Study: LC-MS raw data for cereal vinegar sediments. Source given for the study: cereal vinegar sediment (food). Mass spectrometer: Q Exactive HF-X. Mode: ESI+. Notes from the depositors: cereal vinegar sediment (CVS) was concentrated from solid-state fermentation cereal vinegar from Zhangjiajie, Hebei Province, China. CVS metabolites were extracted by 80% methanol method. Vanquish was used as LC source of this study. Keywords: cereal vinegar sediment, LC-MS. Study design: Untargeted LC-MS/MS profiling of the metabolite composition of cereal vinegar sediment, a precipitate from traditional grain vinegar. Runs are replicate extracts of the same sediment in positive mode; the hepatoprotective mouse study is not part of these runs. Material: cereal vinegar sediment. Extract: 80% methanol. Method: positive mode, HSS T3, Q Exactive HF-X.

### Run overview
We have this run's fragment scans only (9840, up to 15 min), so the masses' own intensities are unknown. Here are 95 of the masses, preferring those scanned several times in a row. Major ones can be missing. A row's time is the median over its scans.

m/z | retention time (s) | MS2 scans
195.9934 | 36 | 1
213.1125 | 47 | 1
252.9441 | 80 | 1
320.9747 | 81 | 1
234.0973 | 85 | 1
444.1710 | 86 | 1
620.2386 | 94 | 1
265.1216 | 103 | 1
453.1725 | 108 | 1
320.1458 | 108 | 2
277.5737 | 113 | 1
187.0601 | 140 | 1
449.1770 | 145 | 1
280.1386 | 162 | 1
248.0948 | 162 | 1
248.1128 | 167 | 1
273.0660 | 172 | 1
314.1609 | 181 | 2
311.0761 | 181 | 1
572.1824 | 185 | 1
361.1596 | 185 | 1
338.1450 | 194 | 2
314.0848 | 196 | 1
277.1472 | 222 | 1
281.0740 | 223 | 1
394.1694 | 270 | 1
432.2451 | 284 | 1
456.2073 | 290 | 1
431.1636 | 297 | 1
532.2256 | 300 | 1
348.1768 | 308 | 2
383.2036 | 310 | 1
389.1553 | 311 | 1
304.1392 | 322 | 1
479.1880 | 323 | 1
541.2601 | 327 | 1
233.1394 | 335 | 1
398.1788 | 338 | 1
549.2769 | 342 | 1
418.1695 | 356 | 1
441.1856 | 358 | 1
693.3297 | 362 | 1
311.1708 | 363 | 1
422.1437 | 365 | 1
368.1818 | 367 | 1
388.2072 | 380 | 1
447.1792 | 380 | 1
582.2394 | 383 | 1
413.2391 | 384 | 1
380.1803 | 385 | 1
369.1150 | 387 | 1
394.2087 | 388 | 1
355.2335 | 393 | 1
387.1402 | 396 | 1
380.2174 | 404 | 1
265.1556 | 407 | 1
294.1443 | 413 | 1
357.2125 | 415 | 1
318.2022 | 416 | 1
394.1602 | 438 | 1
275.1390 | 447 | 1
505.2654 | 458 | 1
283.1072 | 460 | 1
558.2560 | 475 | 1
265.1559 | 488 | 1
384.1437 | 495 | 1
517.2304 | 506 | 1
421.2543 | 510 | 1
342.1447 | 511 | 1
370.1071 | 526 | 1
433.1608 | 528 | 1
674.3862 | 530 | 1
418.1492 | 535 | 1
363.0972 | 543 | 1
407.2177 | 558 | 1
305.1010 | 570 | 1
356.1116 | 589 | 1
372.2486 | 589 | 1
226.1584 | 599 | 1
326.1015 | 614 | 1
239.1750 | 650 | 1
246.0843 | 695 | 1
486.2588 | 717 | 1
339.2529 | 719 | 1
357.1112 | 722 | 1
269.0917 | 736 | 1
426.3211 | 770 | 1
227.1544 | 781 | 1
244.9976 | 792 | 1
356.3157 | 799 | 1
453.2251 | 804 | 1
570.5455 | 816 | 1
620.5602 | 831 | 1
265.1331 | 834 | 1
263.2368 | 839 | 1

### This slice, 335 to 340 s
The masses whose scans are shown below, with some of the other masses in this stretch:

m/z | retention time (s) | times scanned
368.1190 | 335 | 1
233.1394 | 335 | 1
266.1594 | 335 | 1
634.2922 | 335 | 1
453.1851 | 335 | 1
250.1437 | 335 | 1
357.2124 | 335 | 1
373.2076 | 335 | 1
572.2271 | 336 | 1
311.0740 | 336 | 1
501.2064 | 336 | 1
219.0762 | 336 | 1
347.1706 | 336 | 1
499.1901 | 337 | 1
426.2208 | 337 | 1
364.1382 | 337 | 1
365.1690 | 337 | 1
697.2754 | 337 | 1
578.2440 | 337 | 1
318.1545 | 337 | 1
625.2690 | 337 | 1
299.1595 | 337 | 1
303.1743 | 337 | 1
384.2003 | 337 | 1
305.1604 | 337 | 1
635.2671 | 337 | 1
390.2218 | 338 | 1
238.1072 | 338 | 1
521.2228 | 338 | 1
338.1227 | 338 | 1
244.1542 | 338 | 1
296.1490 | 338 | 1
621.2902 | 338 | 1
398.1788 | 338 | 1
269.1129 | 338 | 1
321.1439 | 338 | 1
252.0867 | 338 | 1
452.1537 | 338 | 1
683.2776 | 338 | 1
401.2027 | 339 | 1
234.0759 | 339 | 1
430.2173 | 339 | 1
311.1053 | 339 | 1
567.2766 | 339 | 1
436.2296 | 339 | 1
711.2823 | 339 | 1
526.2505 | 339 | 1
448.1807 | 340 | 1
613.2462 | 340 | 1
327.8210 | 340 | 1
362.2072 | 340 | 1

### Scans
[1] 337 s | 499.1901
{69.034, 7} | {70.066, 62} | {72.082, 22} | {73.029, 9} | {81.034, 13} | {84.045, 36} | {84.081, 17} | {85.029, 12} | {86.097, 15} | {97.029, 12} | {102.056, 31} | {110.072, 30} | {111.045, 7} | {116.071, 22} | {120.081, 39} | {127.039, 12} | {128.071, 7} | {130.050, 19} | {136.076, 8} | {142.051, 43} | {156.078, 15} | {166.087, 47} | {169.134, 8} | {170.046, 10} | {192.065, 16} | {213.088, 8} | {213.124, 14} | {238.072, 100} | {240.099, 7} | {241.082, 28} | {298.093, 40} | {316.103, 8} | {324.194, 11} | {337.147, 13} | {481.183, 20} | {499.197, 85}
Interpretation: Losses from the precursor: H2O to 481.183. Low-mass fragments fit 170.046 C7H8NO4+, 156.078 C6H10N3O2+, 142.051 C6H8NO3+, 136.076 C8H10NO+, 130.050 C5H8NO3+, 128.071 C6H10NO2+, 127.039 C6H7O3+, 120.081 C8H10N+, 116.071 C5H10NO2+, 111.045 C6H7O2+, 110.072 C5H8N3+, 102.056 C4H8NO2+, 97.029 C5H5O2+, 86.097 C5H12N+, 85.029 C4H5O2+, 84.081 C5H10N+, 84.045 C4H6NO+, 81.034 C5H5O+, 73.029 C3H5O2+, 72.082 C4H10N+, 70.066 C4H8N+, 69.034 C4H5O+. Commonly read as 120.081 (phenylalanine immonium), 110.072 (histidine immonium), 86.097 (leucine or isoleucine immonium), though other structures fit. No confident formula. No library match.

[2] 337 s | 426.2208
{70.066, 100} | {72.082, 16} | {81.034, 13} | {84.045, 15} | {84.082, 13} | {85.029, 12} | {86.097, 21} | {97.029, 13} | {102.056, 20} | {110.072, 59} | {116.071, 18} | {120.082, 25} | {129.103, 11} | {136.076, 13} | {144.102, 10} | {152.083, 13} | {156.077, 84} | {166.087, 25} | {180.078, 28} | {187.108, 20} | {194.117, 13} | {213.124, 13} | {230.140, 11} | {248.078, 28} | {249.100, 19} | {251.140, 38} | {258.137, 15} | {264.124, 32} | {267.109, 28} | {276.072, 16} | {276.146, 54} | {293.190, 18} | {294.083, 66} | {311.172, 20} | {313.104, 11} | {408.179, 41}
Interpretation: Ion C18H33N3NaO7+, likely [M+Na]+ of C18H33N3O7; structure open. Another ion of the same compound would help confirm this.
Peaks:
- 276.146: C12H22NO6+
- 258.137: C15H18N2O2+•
- 251.140: C13H19N2O3+
- 248.078: C9H14NO7+
- 230.140: C11H20NO4+
- 213.124: C10H17N2O3+
- 187.108: C8H15N2O3+
- 180.078: C8H10N3O2+
- 166.087: C9H12NO2+
- 156.077: C6H10N3O2+
- 152.083: C7H10N3O+
- 144.102: C7H14NO2+
- 136.076: C8H10NO+
- 129.103: C6H13N2O+
- 120.082: C8H10N+
- 116.071: C5H10NO2+
- 110.072: C5H8N3+
- 102.056: C4H8NO2+
- 97.029: C5H5O2+
- 86.097: C5H12N+
- 85.029: C4H5O2+
- 84.082: C5H10N+
- 84.045: C4H6NO+
- 81.034: C5H5O+
- 72.082: C4H10N+
- 70.066: C4H8N+

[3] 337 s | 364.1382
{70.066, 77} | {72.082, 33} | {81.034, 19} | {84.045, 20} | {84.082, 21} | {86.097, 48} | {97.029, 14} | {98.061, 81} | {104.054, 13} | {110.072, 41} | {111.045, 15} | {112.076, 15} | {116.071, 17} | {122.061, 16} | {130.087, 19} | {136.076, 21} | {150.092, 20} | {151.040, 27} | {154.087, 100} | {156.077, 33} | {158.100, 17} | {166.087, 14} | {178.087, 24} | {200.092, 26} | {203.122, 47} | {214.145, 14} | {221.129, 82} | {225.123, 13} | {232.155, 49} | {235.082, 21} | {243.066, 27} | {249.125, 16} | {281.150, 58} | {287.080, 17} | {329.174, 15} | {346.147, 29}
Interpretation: Low-mass fragments fit 156.077 C6H10N3O2+, 154.087 C8H12NO2+, 150.092 C9H12NO+, 136.076 C8H10NO+, 130.087 C6H12NO2+, 122.061 C7H8NO+, 116.071 C5H10NO2+, 112.076 C6H10NO+, 111.045 C6H7O2+, 110.072 C5H8N3+, 98.061 C5H8NO+, 97.029 C5H5O2+, 86.097 C5H12N+, 84.082 C5H10N+, 84.045 C4H6NO+, 81.034 C5H5O+, 72.082 C4H10N+, 70.066 C4H8N+. Commonly read as 136.076 (tyrosine immonium), 110.072 (histidine immonium), 86.097 (leucine or isoleucine immonium), though other structures fit. No confident formula. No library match.

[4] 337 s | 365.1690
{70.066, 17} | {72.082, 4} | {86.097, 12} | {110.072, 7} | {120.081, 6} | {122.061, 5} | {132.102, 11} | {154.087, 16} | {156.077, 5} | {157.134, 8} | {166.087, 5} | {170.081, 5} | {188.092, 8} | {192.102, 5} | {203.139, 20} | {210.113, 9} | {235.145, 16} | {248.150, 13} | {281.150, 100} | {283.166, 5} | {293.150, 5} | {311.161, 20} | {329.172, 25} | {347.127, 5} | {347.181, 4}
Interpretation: Low-mass fragments fit 157.134 C8H17N2O+, 156.077 C6H10N3O2+, 154.087 C8H12NO2+, 132.102 C6H14NO2+, 120.081 C8H10N+, 110.072 C5H8N3+, 86.097 C5H12N+, 70.066 C4H8N+. Commonly read as 70.066 (proline immonium), though other structures fit. No confident formula. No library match.

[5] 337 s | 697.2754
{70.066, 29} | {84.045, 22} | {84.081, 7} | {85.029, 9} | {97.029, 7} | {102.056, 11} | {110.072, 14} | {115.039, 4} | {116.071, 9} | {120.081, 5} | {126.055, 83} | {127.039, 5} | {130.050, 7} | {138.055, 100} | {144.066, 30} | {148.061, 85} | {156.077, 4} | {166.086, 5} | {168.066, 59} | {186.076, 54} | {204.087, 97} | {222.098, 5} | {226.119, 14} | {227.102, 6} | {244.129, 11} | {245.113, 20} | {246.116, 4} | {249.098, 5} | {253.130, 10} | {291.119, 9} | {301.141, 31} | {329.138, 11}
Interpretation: Ion C27H45N4O17+, likely [M+H]+ of C27H44N4O17; structure open.
Peaks:
- 329.138: C17H19N3O4+•
- 301.141: C13H21N2O6+
- 291.119: C11H19N2O7+
- 249.098: C10H17O7+
- 226.119: C10H16N3O3+
- 222.098: C8H16NO6+
- 204.087: C8H14NO5+
- 186.076: C8H12NO4+
- 168.066: C8H10NO3+
- 166.086: C9H12NO2+
- 156.077: C6H10N3O2+
- 148.061: C5H10NO4+
- 144.066: C6H10NO3+
- 138.055: C7H8NO2+
- 130.050: C5H8NO3+
- 127.039: C6H7O3+
- 126.055: C6H8NO2+
- 120.081: C8H10N+
- 116.071: C5H10NO2+
- 115.039: C5H7O3+
- 110.072: C5H8N3+
- 102.056: C4H8NO2+
- 97.029: C5H5O2+
- 85.029: C4H5O2+
- 84.081: C5H10N+
- 84.045: C4H6NO+
- 70.066: C4H8N+
Possible structures for C27H44N4O17 [M+H]+ (probability):
- 0.47 (NAG)(NAM)-Ae, CC(=O)NC1C(OC2C(CO)OC(O)C(NC(C)=O)C2OC(C)C(=O)NC(C)C(=O)NC(CCC(=O)O)C(=O)O)OC(CO)C(O)C1O
- 0.53 other

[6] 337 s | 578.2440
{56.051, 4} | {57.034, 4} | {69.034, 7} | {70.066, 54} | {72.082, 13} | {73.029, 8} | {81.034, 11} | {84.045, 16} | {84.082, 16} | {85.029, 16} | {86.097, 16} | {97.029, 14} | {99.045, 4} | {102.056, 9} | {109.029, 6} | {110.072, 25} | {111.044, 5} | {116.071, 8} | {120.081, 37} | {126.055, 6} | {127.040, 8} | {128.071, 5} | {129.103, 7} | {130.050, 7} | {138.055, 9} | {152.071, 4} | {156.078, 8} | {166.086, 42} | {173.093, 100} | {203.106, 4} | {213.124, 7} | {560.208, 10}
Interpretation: Ion formula probably C24H37N5NaO10+. Another ion of the same compound would help confirm this.
Peaks:
- 213.124: C10H17N2O3+
- 173.093: C7H13N2O3+
- 166.086: C9H12NO2+
- 156.078: C6H10N3O2+
- 152.071: C8H10NO2+
- 138.055: C7H8NO2+
- 130.050: C5H8NO3+
- 129.103: C6H13N2O+
- 128.071: C6H10NO2+
- 127.040: C6H7O3+
- 126.055: C6H8NO2+
- 120.081: C8H10N+
- 116.071: C5H10NO2+
- 111.044: C6H7O2+
- 110.072: C5H8N3+
- 109.029: C6H5O2+
- 102.056: C4H8NO2+
- 99.045: C5H7O2+
- 97.029: C5H5O2+
- 86.097: C5H12N+
- 85.029: C4H5O2+
- 84.082: C5H10N+
- 84.045: C4H6NO+
- 81.034: C5H5O+
- 73.029: C3H5O2+
- 72.082: C4H10N+
- 70.066: C4H8N+
- 69.034: C4H5O+
- 57.034: C3H5O+
- 56.051: C3H6N+

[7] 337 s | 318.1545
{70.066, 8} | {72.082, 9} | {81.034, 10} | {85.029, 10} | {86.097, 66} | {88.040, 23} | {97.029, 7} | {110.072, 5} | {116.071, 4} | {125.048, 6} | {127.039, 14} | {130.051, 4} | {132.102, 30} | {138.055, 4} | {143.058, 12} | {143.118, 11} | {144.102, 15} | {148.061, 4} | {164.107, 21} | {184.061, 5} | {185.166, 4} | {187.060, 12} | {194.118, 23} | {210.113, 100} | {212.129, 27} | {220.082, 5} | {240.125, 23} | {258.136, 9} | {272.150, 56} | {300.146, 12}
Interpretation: Ion C14H24NO7+, likely [M+H]+ of C14H23NO7; structure open.
Peaks:
- 300.146: C14H22NO6+
- 272.150: C13H22NO5+
- 240.125: C12H18NO4+
- 212.129: C11H18NO3+
- 210.113: C11H16NO3+
- 194.118: C11H16NO2+
- 187.060: C8H11O5+
- 184.061: C8H10NO4+
- 164.107: C10H14NO+
- 148.061: C5H10NO4+
- 144.102: C7H14NO2+
- 138.055: C7H8NO2+
- 132.102: C6H14NO2+
- 130.051: C5H8NO3+
- 127.039: C6H7O3+
- 116.071: C5H10NO2+
- 97.029: C5H5O2+
- 88.040: C3H6NO2+
- 86.097: C5H12N+
- 85.029: C4H5O2+
- 81.034: C5H5O+
- 72.082: C4H10N+
- 70.066: C4H8N+

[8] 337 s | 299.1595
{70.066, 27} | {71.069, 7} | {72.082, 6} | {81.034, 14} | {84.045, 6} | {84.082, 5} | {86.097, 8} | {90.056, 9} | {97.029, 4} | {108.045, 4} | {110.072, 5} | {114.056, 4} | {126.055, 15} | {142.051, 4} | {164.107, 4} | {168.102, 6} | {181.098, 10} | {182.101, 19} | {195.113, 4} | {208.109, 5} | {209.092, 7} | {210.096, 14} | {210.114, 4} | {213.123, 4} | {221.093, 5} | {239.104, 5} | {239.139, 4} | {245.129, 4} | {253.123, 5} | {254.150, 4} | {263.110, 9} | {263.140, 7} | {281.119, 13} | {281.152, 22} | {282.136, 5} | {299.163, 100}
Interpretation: Ion formula probably C14H23N2O5+. Another ion of the same compound would help confirm this.
Peaks:
- 299.163: precursor
- 282.136: C14H20NO5+
- 263.140: C14H19N2O3+
- 245.129: C14H17N2O2+
- 239.104: C11H15N2O4+
- 221.093: C11H13N2O3+
- 213.123: C10H17N2O3+
- 210.114: C11H16NO3+
- 209.092: C10H13N2O3+
- 195.113: C10H15N2O2+
- 181.098: C9H13N2O2+
- 168.102: C9H14NO2+
- 164.107: C10H14NO+
- 142.051: C6H8NO3+
- 126.055: C6H8NO2+
- 114.056: C5H8NO2+
- 108.045: C6H6NO+
- 97.029: C5H5O2+
- 90.056: C3H8NO2+
- 86.097: C5H12N+
- 84.082: C5H10N+
- 84.045: C4H6NO+
- 81.034: C5H5O+
- 72.082: C4H10N+
- 70.066: C4H8N+

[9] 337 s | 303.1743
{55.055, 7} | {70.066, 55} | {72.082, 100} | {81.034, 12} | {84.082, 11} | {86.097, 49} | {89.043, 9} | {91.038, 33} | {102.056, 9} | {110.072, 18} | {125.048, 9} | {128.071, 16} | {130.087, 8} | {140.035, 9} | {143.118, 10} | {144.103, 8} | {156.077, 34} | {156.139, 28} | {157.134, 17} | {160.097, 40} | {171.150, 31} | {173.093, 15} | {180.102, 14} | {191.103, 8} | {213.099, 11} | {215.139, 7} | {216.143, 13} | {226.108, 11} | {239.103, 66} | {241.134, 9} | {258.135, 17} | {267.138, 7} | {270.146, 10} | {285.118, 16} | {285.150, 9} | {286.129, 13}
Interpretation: Low-mass fragments fit 173.093 C7H13N2O3+, 171.150 C9H19N2O+, 160.097 C7H14NO3+, 156.139 C9H18NO+, 144.103 C7H14NO2+, 143.118 C7H15N2O+, 130.087 C6H12NO2+, 128.071 C6H10NO2+, 102.056 C4H8NO2+, 86.097 C5H12N+, 84.082 C5H10N+, 81.034 C5H5O+, 72.082 C4H10N+, 70.066 C4H8N+. Commonly read as 86.097 (leucine or isoleucine immonium), 70.066 (proline immonium), though other structures fit. No confident formula. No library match.

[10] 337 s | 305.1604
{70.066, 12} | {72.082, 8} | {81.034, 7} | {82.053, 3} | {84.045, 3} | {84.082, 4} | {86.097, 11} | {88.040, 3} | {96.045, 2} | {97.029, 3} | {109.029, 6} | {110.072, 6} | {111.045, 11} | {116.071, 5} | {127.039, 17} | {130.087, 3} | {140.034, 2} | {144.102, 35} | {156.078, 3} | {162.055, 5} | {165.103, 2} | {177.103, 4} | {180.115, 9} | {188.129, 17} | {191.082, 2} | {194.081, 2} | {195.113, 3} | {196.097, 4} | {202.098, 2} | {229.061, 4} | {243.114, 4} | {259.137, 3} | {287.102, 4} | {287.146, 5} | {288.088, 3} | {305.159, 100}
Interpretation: Candidate ion formulas, none certain: C15H21N4O3+ 0.88. Top candidate: [M+H]+ of C15H20N4O3. Assuming C15H21N4O3+: assigned product ions: 243.114 C14H15N2O2+, 202.098 C11H12N3O+, 196.097 C10H14NO3+, 195.113 C10H15N2O2+, 194.081 C10H12NO3+, 191.082 C10H11N2O2+, 188.129 C9H18NO3+, 177.103 C10H13N2O+, 165.103 C9H13N2O+, 162.055 C9H8NO2+, 156.078 C6H10N3O2+, 144.102 C7H14NO2+, 140.034 C6H6NO3+, 130.087 C6H12NO2+, 127.039 C6H7O3+, 116.071 C5H10NO2+, 111.045 C6H7O2+, 110.072 C5H8N3+, 109.029 C6H5O2+, 97.029 C5H5O2+, 96.045 C5H6NO+, 88.040 C3H6NO2+, 86.097 C5H12N+, 84.082 C5H10N+, 84.045 C4H6NO+, 81.034 C5H5O+, 72.082 C4H10N+, 70.066 C4H8N+. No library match.

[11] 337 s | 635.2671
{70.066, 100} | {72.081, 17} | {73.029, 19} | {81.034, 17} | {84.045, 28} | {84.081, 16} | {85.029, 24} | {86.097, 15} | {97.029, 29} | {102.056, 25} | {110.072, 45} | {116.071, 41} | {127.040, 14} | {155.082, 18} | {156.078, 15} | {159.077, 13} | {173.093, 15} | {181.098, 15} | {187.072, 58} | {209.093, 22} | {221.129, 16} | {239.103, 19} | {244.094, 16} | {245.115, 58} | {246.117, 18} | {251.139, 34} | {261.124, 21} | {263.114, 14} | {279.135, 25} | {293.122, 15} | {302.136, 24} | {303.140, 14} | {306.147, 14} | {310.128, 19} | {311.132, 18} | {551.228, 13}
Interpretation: Low-mass fragments fit 173.093 C7H13N2O3+, 159.077 C6H11N2O3+, 156.078 C6H10N3O2+, 155.082 C7H11N2O2+, 127.040 C6H7O3+, 116.071 C5H10NO2+, 110.072 C5H8N3+, 102.056 C4H8NO2+, 97.029 C5H5O2+, 86.097 C5H12N+, 85.029 C4H5O2+, 84.081 C5H10N+, 84.045 C4H6NO+, 81.034 C5H5O+, 73.029 C3H5O2+, 72.081 C4H10N+, 70.066 C4H8N+. Commonly read as 110.072 (histidine immonium), 86.097 (leucine or isoleucine immonium), 84.081 (lysine or pipecolate immonium), though other structures fit. Candidate ion formulas, none certain: C28H39N6O11+ 0.27. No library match.

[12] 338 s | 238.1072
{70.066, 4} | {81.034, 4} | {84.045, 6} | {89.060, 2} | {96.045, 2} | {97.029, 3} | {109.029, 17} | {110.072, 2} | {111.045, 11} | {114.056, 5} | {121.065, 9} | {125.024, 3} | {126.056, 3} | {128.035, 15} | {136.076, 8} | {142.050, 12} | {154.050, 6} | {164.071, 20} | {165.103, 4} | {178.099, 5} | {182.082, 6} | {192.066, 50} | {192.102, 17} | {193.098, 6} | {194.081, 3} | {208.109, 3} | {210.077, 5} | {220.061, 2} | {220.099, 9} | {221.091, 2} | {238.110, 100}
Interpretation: Ion C12H16NO4+, likely [M+H]+ of C12H15NO4; structure open.
Peaks:
- 238.110: precursor
- 210.077: C10H12NO4+
- 194.081: C10H12NO3+
- 192.102: C11H14NO2+
- 192.066: C10H10NO3+
- 182.082: C9H12NO3+
- 178.099: C11H14O2+•
- 164.071: C9H10NO2+
- 154.050: C7H8NO3+
- 142.050: C6H8NO3+
- 136.076: C8H10NO+
- 128.035: C5H6NO3+
- 126.056: C6H8NO2+
- 125.024: C6H5O3+
- 121.065: C8H9O+
- 114.056: C5H8NO2+
- 111.045: C6H7O2+
- 109.029: C6H5O2+
- 97.029: C5H5O2+
- 96.045: C5H6NO+
- 89.060: C4H9O2+
- 84.045: C4H6NO+
- 81.034: C5H5O+
- 70.066: C4H8N+

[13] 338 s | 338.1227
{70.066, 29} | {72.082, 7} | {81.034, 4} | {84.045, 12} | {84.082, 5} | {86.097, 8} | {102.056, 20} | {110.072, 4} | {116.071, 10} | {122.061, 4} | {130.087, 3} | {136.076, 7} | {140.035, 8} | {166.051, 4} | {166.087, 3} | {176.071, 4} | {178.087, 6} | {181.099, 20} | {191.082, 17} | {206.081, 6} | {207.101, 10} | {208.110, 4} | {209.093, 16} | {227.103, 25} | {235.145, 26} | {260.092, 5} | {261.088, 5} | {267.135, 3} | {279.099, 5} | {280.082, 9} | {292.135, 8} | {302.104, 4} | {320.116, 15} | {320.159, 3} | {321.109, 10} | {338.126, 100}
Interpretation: Ion formula probably C16H20NO7+. Another ion of the same compound would help confirm this.

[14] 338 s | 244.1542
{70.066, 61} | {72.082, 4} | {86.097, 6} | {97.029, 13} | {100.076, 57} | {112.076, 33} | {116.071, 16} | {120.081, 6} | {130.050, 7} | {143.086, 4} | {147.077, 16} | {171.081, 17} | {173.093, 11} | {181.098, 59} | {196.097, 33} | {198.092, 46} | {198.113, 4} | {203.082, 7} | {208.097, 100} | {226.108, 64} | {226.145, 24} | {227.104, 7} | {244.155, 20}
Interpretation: Ion formula probably C12H22NO4+. The call may need more than this one scan.

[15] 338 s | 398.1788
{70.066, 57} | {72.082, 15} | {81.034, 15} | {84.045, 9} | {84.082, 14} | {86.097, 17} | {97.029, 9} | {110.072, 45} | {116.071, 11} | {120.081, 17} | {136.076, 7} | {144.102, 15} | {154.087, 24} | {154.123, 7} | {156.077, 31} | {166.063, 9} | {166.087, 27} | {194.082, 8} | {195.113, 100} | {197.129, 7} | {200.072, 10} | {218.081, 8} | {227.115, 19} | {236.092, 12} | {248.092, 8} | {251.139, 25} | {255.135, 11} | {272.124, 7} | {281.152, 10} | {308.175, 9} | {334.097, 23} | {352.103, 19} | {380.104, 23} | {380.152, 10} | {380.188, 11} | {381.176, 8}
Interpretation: Low-mass fragments fit 156.077 C6H10N3O2+, 154.123 C9H16NO+, 154.087 C8H12NO2+, 144.102 C7H14NO2+, 136.076 C8H10NO+, 120.081 C8H10N+, 116.071 C5H10NO2+, 110.072 C5H8N3+, 97.029 C5H5O2+, 86.097 C5H12N+, 84.082 C5H10N+, 84.045 C4H6NO+, 81.034 C5H5O+, 72.082 C4H10N+, 70.066 C4H8N+. Commonly read as 120.081 (phenylalanine immonium), 110.072 (histidine immonium), 86.097 (leucine or isoleucine immonium), though other structures fit. No confident formula. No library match.

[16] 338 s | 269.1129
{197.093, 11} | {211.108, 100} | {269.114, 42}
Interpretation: Ion C12H17N2O5+, likely [M+H]+ of C12H16N2O5; structure open.
Peaks:
- 269.114: precursor
- 211.108: C10H15N2O3+
- 197.093: C9H13N2O3+

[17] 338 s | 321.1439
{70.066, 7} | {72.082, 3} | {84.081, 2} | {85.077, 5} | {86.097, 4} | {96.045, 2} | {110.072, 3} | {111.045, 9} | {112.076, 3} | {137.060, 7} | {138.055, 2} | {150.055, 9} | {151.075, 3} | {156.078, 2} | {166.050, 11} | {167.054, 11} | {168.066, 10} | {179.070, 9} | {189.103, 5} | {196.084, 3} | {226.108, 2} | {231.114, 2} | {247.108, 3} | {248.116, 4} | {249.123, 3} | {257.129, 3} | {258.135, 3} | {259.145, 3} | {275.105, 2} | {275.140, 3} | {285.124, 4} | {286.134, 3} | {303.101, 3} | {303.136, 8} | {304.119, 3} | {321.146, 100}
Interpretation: Ion formula probably C16H21N2O5+.
Peaks:
- 321.146: precursor
- 304.119: C16H18NO5+
- 303.136: C16H19N2O4+
- 285.124: C16H17N2O3+
- 275.140: C15H19N2O3+
- 275.105: C14H15N2O4+
- 259.145: C15H19N2O2+
- 248.116: C13H16N2O3+•
- 247.108: C13H15N2O3+
- 231.114: C13H15N2O2+
- 226.108: C11H16NO4+
- 189.103: C11H13N2O+
- 168.066: C8H10NO3+
- 166.050: C8H8NO3+
- 151.075: C9H11O2+
- 150.055: C8H8NO2+
- 137.060: C8H9O2+
- 112.076: C6H10NO+
- 111.045: C6H7O2+
- 96.045: C5H6NO+
- 86.097: C5H12N+
- 85.077: C4H9N2+
- 84.081: C5H10N+
- 72.082: C4H10N+
- 70.066: C4H8N+

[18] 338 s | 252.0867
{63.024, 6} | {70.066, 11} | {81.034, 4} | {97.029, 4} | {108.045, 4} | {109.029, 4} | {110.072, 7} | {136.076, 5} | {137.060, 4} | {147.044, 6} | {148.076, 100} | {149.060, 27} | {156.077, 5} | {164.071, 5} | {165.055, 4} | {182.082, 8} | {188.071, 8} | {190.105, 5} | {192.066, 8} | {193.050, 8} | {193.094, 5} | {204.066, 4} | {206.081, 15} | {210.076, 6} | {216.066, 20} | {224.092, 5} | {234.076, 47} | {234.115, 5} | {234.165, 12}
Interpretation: Composition C12H14NO5+; not identified further.
Peaks:
- 224.092: C11H14NO4+
- 216.066: C12H10NO3+
- 210.076: C10H12NO4+
- 206.081: C11H12NO3+
- 204.066: C11H10NO3+
- 193.050: C10H9O4+
- 192.066: C10H10NO3+
- 188.071: C11H10NO2+
- 182.082: C9H12NO3+
- 165.055: C9H9O3+
- 164.071: C9H10NO2+
- 149.060: C9H9O2+
- 148.076: C9H10NO+
- 147.044: C9H7O2+
- 137.060: C8H9O2+
- 136.076: C8H10NO+
- 109.029: C6H5O2+
- 108.045: C6H6NO+
- 97.029: C5H5O2+
- 81.034: C5H5O+
- 70.066: C4H8N+

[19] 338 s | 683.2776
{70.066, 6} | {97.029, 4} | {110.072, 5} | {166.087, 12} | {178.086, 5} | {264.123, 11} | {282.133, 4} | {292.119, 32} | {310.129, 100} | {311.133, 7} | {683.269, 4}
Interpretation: Low-mass fragments fit 110.072 C5H8N3+, 70.066 C4H8N+. No confident formula. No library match.

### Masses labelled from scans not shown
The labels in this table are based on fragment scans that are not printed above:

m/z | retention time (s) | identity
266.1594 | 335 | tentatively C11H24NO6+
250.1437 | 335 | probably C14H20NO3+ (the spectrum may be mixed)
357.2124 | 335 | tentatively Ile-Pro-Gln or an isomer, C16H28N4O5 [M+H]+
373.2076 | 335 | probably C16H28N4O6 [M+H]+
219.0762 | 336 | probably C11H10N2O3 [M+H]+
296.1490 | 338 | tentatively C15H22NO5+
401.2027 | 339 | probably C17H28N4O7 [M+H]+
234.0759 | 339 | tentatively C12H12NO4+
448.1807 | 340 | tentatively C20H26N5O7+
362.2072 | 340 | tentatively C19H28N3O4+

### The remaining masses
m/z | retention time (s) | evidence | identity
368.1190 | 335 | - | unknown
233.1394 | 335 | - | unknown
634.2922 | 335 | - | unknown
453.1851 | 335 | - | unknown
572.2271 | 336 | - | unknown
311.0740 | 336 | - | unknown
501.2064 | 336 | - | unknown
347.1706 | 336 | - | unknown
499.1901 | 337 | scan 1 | unknown
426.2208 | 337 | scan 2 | probably C18H33N3O7 [M+Na]+
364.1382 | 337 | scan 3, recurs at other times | unknown (perhaps background, or a peak's tail)
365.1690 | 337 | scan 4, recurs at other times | unknown (perhaps background, or a peak's tail)
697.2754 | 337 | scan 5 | probably C27H44N4O17 [M+H]+
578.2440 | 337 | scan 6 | tentatively C24H37N5NaO10+
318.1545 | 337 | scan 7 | probably C14H23NO7 [M+H]+
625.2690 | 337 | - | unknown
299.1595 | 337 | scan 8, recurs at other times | tentatively C14H23N2O5+ (perhaps background, or a peak's tail)
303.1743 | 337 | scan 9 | unknown
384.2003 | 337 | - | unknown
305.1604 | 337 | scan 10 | unknown
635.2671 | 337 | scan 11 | unknown
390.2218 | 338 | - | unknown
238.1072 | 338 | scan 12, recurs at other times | probably C12H15NO4 [M+H]+ (perhaps background, or a peak's tail)
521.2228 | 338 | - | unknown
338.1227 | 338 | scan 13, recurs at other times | tentatively C16H20NO7+ (perhaps background, or a peak's tail)
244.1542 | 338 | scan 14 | tentatively C12H22NO4+
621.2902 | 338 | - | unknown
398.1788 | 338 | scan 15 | unknown
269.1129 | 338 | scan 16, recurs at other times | probably C12H16N2O5 [M+H]+ (perhaps background, or a peak's tail)
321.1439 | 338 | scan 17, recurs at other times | tentatively C16H21N2O5+ (perhaps background, or a peak's tail)
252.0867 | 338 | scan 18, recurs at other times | C12H14NO5+ (perhaps background, or a peak's tail)
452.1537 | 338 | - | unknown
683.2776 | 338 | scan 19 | unknown
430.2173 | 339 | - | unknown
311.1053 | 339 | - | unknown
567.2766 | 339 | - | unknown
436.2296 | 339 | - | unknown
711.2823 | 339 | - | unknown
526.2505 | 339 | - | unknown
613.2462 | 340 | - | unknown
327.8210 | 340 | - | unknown